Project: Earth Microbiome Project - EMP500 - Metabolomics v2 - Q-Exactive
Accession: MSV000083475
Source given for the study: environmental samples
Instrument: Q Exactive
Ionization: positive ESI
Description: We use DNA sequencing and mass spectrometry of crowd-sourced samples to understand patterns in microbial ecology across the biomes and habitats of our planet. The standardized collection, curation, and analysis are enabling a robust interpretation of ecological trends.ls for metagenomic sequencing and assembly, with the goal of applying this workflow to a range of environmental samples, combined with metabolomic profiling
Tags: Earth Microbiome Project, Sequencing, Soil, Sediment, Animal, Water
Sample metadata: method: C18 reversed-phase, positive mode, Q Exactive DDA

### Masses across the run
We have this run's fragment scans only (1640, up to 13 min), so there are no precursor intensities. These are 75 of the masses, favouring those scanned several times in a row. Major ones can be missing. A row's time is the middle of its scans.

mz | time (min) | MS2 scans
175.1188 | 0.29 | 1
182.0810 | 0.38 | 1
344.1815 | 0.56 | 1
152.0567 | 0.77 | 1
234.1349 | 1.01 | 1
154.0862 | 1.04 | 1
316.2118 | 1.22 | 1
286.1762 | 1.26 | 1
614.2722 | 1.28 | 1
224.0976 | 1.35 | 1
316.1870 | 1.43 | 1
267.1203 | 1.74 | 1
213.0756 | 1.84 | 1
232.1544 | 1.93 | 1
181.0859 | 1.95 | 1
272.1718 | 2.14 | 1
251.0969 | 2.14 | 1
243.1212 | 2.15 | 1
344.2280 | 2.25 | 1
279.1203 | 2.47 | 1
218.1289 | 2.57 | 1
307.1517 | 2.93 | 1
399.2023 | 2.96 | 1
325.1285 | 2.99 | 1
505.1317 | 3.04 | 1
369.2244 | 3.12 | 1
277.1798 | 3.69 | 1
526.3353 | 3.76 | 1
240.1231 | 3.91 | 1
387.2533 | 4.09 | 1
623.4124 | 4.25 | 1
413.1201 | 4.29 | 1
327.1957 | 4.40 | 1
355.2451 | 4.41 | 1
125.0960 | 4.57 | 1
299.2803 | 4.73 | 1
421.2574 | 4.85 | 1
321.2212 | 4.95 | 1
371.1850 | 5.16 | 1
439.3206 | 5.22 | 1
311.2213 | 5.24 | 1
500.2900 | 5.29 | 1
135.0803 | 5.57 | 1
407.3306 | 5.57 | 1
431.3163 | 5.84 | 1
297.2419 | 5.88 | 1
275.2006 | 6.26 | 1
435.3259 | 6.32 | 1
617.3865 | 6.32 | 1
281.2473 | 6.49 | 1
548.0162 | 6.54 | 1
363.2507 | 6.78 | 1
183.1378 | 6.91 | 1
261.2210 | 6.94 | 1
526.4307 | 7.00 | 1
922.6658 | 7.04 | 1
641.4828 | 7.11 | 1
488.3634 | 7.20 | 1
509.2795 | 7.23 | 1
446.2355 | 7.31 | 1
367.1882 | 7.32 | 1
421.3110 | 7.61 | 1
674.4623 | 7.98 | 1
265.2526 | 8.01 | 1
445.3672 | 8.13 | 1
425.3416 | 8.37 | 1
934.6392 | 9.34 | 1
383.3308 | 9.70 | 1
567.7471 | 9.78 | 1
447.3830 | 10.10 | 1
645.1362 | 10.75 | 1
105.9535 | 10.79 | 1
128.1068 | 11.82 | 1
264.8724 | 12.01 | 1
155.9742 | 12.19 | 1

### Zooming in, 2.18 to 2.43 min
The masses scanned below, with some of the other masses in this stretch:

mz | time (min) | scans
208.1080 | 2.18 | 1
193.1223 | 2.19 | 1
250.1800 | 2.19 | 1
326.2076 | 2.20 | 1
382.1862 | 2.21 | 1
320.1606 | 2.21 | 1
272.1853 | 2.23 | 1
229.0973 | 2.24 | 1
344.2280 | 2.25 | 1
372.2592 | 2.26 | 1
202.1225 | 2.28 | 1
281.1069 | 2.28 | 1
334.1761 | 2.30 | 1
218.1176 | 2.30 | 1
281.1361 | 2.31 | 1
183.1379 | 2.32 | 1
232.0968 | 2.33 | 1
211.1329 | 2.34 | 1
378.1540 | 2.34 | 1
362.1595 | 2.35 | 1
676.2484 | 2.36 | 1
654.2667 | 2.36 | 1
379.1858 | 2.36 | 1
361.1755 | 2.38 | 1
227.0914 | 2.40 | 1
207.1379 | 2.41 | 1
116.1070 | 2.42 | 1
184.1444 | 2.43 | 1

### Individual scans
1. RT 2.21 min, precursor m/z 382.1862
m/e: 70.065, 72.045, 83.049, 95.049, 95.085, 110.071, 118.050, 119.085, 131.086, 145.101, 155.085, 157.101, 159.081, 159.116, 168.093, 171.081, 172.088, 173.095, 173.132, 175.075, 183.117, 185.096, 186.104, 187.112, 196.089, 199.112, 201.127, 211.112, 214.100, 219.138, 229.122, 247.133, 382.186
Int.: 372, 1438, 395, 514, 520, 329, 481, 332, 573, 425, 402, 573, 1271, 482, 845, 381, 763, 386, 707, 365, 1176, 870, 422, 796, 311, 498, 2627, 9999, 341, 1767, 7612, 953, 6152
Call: Best ion formula, uncertain: C19H28NO7+. Likely class: Prenol lipids.
Peak assignments:
382.186 C19H28NO7+ precursor
247.133 C15H19O3+ (C4H9NO4 lost)
229.122 C15H17O2+ (C4H11NO5 lost)
219.138 C14H19O2+ (C5H9NO5 lost)
201.127 C14H17O+ (C5H11NO6 lost)
199.112 C14H15O+ (C5H13NO6 lost)
187.112 C13H15O+ (C6H13NO6 lost)
185.096 C13H13O+ (C6H15NO6 lost)
183.117 C14H15+ (C5H13NO7 lost)
173.132 C13H17+
159.116 C12H15+
159.081 C11H11O+
157.101 C12H13+
155.085 C12H11+
145.101 C11H13+
131.086 C10H11+
118.050 C4H8NO3+
95.085 C7H11+
95.049 C6H7O+
72.045 C3H6NO+

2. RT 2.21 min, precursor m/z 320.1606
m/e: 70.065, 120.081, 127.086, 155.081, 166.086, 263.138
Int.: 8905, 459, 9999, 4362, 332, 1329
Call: [M+H]+ of C16H21N3O4; a weak lead is Gly-Phe-Pro, NCC(=O)NC(Cc1ccccc1)C(=O)N1CCCC1C(=O)O or something close to it.
Peak assignments:
263.138 C14H19N2O3+ (C2H3NO lost)
155.081 C7H11N2O2+ (C9H11NO2 lost)
127.086 C6H11N2O+ (C10H11NO3 lost)
120.081 C8H10N+
70.065 C4H8N+
Possible structures for C16H21N3O4 [M+H]+ (probability):
Gly-Phe-Pro, NCC(=O)NC(Cc1ccccc1)C(=O)N1CCCC1C(=O)O 0.34
Gly-Pro-Phe, NCC(=O)N1CCCC1C(=O)NC(Cc1ccccc1)C(=O)O 0.15
other 0.51

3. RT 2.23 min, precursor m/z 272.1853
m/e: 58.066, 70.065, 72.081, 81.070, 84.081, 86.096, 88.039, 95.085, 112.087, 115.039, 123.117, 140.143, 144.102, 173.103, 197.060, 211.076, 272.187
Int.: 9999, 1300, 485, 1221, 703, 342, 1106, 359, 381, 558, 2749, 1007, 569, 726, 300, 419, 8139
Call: Mass differences fit C5H8O4 to 140.143. Ranked ion formulas (unconfirmed): C14H26NO4+, score 0.82. Top candidate: [M+H]+ of C14H25NO4. Assuming C14H26NO4+: fragments: 144.102 C7H14NO2+, 140.143 C9H18N+, 123.117 C9H15+, 115.039 C5H7O3+, 88.039 C3H6NO2+, 84.081 C5H10N+, 81.070 C6H9+, 72.081 C4H10N+, 70.065 C4H8N+, 58.066 C3H8N+.

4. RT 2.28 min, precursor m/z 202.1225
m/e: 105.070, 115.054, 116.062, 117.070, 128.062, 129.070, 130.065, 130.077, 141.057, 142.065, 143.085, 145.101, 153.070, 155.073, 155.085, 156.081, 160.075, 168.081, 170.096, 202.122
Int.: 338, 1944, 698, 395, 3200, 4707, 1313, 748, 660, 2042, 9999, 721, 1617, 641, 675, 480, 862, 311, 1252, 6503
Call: Best ion formula, uncertain: C13H16NO+.
Peak assignments:
202.122 C13H16NO+ precursor
170.096 C12H12N+ (CH4O lost)
160.075 C10H10NO+ (C3H6 lost)
156.081 C11H10N+ (C2H6O lost)
155.085 C12H11+ (CH5NO lost)
153.070 C12H9+
145.101 C11H13+ (C2H3NO lost)
143.085 C11H11+ (C2H5NO lost)
142.065 C10H8N+ (C3H8O lost)
130.065 C9H8N+ (C4H8O lost)
129.070 C10H9+ (C3H7NO lost)
128.062 C10H8+•
115.054 C9H7+ (C4H9NO lost)

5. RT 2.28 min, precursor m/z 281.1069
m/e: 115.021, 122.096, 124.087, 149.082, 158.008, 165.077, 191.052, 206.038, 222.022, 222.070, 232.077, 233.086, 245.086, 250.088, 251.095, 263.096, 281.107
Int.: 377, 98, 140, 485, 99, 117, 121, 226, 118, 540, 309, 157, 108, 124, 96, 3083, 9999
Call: Mass differences fit H2O to 263.096. Ranked ion formulas (unconfirmed): C12H17N4O2S+, score 0.70. Top candidate: [M+H]+ of C12H16N4O2S. Assuming C12H17N4O2S+: fragment formulas: 263.096 C12H15N4OS+, 233.086 C11H13N4S+, 222.070 C10H12N3OS+, 206.038 C9H8N3OS+, 149.082 C7H9N4+, 124.087 C6H10N3+, 115.021 C5H7OS+.

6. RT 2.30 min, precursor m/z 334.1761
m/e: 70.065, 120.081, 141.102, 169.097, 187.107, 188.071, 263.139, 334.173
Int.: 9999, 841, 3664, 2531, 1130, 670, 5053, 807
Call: Likely Ala-Pro-Phe, CC(N)C(=O)N1CCCC1C(=O)NC(Cc1ccccc1)C(=O)O or a close isomer (C17H23N3O4, [M+H]+). Likely class: Polypeptides.
Peak assignments:
334.173 C17H24N3O4+ precursor
263.139 C14H19N2O3+ (C3H5NO lost)
188.071 C11H10NO2+ (C6H14N2O2 lost)
187.107 C8H15N2O3+ (C9H9NO lost)
169.097 C8H13N2O2+ (C9H11NO2 lost)
141.102 C7H13N2O+ (C10H11NO3 lost)
120.081 C8H10N+
70.065 C4H8N+

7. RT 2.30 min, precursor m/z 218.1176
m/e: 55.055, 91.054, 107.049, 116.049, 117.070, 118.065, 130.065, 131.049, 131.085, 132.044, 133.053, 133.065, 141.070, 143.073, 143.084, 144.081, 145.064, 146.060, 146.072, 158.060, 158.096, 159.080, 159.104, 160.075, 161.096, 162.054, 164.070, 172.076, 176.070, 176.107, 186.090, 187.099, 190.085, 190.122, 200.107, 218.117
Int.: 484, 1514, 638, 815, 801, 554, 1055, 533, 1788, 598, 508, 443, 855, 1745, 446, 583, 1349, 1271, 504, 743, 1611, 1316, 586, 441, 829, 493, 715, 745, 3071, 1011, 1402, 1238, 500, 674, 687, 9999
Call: Ion formula C13H16NO2+; adduct and structure open.
Peak assignments:
218.117 C13H16NO2+ precursor
200.107 C13H14NO+ (H2O lost)
190.122 C12H16NO+ (CO lost)
190.085 C11H12NO2+ (C2H4 lost)
187.099 C12H13NO+•
186.090 C12H12NO+ (CH4O lost)
176.107 C11H14NO+ (C2H2O lost)
176.070 C10H10NO2+ (C3H6 lost)
172.076 C11H10NO+ (C2H6O lost)
164.070 C9H10NO2+ (C4H6 lost)
162.054 C9H8NO2+ (C4H8 lost)
161.096 C11H13O+ (C2H3NO lost)
160.075 C10H10NO+ (C3H6O lost)
159.104 C11H13N+•
159.080 C11H11O+ (C2H5NO lost)
158.096 C11H12N+ (C2H4O2 lost)
158.060 C10H8NO+ (C3H8O lost)
146.072 C10H10O+•
146.060 C9H8NO+ (C4H8O lost)
145.064 C10H9O+ (C3H7NO lost)
144.081 C10H10N+ (C3H6O2 lost)
143.073 C10H9N+•
141.070 C11H9+ (C2H7NO2 lost)
133.065 C9H9O+ (C4H7NO lost)
133.053 C8H7NO+•
132.044 C8H6NO+ (C5H10O lost)
131.085 C10H11+ (C3H5NO2 lost)
131.049 C9H7O+ (C4H9NO lost)
130.065 C9H8N+ (C4H8O2 lost)
118.065 C8H8N+ (C5H8O2 lost)
117.070 C9H9+ (C4H7NO2 lost)
116.049 C8H6N+ (C5H10O2 lost)
107.049 C7H7O+ (C6H9NO lost)
91.054 C7H7+ (C6H9NO2 lost)
55.055 C4H7+ (C9H9NO2 lost)

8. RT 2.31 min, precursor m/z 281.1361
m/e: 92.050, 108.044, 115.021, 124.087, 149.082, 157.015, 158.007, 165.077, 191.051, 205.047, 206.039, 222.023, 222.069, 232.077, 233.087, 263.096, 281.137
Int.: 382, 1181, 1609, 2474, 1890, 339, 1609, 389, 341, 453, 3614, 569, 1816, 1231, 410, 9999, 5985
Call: Low-mass fragments fit 149.082 C7H9N4+, 124.087 C6H10N3+, 108.044 C6H6NO+.

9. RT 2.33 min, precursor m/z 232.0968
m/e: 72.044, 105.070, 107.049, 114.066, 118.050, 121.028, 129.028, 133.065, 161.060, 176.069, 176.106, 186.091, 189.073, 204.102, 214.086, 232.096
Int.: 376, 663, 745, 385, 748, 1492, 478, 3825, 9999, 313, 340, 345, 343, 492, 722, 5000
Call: Ion formula C13H14NO3+; adduct and structure open.
Peak assignments:
232.096 C13H14NO3+ precursor
214.086 C13H12NO2+ (H2O lost)
204.102 C12H14NO2+ (CO lost)
161.060 C10H9O2+ (C3H5NO lost)
133.065 C9H9O+ (C4H5NO2 lost)
121.028 C7H5O2+ (C6H9NO lost)
118.050 C4H8NO3+ (C9H6 lost)
107.049 C7H7O+ (C6H7NO2 lost)
105.070 C8H9+ (C5H5NO3 lost)

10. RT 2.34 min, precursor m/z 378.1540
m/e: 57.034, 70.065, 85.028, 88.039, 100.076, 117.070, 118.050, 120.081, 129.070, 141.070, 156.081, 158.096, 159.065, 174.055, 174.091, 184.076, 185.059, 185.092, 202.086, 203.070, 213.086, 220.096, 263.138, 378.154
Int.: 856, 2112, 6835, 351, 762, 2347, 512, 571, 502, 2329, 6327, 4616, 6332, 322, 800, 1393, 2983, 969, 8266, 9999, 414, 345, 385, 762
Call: Ranked ion formulas (unconfirmed): C19H24NO7+, score 0.78. Assuming C19H24NO7+: peaks explained: 203.070 C12H11O3+, 202.086 C12H12NO2+, 185.059 C12H9O2+, 184.076 C12H10NO+, 174.091 C11H12NO+, 159.065 C7H11O4+, 158.096 C11H12N+, 156.081 C11H10N+, 141.070 C11H9+, 129.070 C10H9+, 117.070 C9H9+, 85.028 C4H5O2+, 57.034 C3H5O+.

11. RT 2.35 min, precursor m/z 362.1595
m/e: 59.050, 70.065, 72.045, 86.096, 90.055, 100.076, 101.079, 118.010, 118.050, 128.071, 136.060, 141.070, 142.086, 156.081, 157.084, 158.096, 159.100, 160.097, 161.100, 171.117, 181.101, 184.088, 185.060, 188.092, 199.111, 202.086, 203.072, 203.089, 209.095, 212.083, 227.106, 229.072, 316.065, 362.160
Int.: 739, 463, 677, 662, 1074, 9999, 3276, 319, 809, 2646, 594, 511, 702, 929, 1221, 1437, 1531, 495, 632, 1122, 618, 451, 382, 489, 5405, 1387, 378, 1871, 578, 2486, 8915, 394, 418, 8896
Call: Best ion formula, uncertain: C19H24NO6+.
Peak assignments:
362.160 C19H24NO6+ precursor
227.106 C15H15O2+ (C4H9NO4 lost)
212.083 C14H12O2+•
209.095 C15H13O+ (C4H11NO5 lost)
202.086 C12H12NO2+ (C7H12O4 lost)
199.111 C14H15O+ (C5H9NO5 lost)
188.092 C8H14NO4+ (C11H10O2 lost)
181.101 C14H13+ (C5H11NO6 lost)
171.117 C13H15+ (C6H9NO6 lost)
160.097 C7H14NO3+
158.096 C11H12N+
156.081 C11H10N+
142.086 C7H12NO2+
141.070 C11H9+
136.060 C4H10NO4+
128.071 C6H10NO2+
118.050 C4H8NO3+
100.076 C5H10NO+
90.055 C3H8NO2+
86.096 C5H12N+
72.045 C3H6NO+
70.065 C4H8N+
59.050 C3H7O+

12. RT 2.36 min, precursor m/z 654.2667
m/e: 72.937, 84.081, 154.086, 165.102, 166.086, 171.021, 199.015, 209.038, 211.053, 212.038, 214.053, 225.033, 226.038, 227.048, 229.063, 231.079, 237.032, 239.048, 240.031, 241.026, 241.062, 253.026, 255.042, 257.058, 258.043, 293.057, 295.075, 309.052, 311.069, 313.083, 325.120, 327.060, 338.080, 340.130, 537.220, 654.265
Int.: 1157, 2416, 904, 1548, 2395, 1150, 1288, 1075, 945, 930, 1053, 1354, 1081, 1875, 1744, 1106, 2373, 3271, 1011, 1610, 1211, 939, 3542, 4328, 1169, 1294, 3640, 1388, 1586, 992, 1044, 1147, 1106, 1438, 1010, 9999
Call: Low-mass fragments fit 166.086 C9H12NO2+, 165.102 C9H13N2O+, 154.086 C8H12NO2+, 84.081 C5H10N+. Commonly read as 84.081 (lysine or pipecolate immonium), though other structures fit.

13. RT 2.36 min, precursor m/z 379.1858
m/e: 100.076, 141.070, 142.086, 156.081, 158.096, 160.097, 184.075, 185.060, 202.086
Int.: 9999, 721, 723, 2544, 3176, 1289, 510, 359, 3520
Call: Best ion formula, uncertain: C19H27N2O6+.
Peak assignments:
202.086 C12H12NO2+ (C7H15NO4 lost)
184.075 C12H10NO+ (C7H17NO5 lost)
160.097 C7H14NO3+
158.096 C11H12N+
156.081 C11H10N+
142.086 C7H12NO2+
141.070 C11H9+
100.076 C5H10NO+

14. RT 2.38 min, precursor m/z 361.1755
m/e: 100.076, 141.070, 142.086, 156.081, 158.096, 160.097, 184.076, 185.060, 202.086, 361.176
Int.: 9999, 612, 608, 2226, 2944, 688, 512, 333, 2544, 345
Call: Best ion formula, uncertain: C19H25N2O5+.
Peak assignments:
361.176 C19H25N2O5+ precursor
202.086 C12H12NO2+ (C7H13NO3 lost)
184.076 C12H10NO+ (C7H15NO4 lost)
160.097 C7H14NO3+
158.096 C11H12N+
156.081 C11H10N+
142.086 C7H12NO2+
141.070 C11H9+
100.076 C5H10NO+

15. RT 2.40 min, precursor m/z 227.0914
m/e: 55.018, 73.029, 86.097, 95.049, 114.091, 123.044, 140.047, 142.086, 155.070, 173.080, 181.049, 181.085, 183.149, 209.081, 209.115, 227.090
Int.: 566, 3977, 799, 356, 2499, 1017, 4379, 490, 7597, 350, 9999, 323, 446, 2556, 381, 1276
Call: [M+H]+ of C11H14O5; best candidate, uncertain: COc1cc(C(=O)CCO)cc(OC)c1O. Likely class: Organooxygen compounds.
Peak assignments:
227.090 C11H15O5+ precursor
209.081 C11H13O4+ (H2O lost)
181.049 C9H9O4+ (C2H6O lost)
155.070 C8H11O3+ (C3H4O2 lost)
140.047 C7H8O3+•
123.044 C7H7O2+ (C4H8O3 lost)
73.029 C3H5O2+ (C8H10O3 lost)
55.018 C3H3O+ (C8H12O4 lost)
Possible structures for C11H14O5 [M+H]+ (probability):
COc1cc(C(=O)CCO)cc(OC)c1O 0.55
other 0.45

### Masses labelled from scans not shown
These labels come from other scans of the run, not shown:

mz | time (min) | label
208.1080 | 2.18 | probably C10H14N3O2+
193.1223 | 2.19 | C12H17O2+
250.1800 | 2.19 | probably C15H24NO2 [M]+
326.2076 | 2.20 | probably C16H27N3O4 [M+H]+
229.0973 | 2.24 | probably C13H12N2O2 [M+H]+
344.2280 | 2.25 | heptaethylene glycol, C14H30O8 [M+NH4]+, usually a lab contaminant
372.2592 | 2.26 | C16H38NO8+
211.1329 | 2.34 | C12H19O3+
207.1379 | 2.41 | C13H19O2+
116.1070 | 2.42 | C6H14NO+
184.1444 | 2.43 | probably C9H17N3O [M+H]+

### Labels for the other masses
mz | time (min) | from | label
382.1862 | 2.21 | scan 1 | tentatively C19H28NO7+
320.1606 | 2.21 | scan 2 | tentatively Gly-Phe-Pro or an isomer, C16H21N3O4 [M+H]+
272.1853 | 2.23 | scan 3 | no label
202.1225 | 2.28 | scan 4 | tentatively C13H16NO+
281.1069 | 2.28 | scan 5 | no label
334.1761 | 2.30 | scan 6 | likely Ala-Pro-Phe or an isomer, C17H23N3O4 [M+H]+
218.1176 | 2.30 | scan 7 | C13H16NO2+
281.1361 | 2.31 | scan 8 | no label
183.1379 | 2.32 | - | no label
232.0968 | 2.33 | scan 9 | C13H14NO3+
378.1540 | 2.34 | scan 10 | no label
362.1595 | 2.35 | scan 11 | tentatively C19H24NO6+
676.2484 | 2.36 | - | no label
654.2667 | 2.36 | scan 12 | no label
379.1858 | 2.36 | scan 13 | tentatively C19H27N2O6+
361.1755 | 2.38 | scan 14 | tentatively C19H25N2O5+
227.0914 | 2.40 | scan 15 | tentatively COc1cc(C(=O)CCO)cc(OC)c1O, C11H14O5 [M+H]+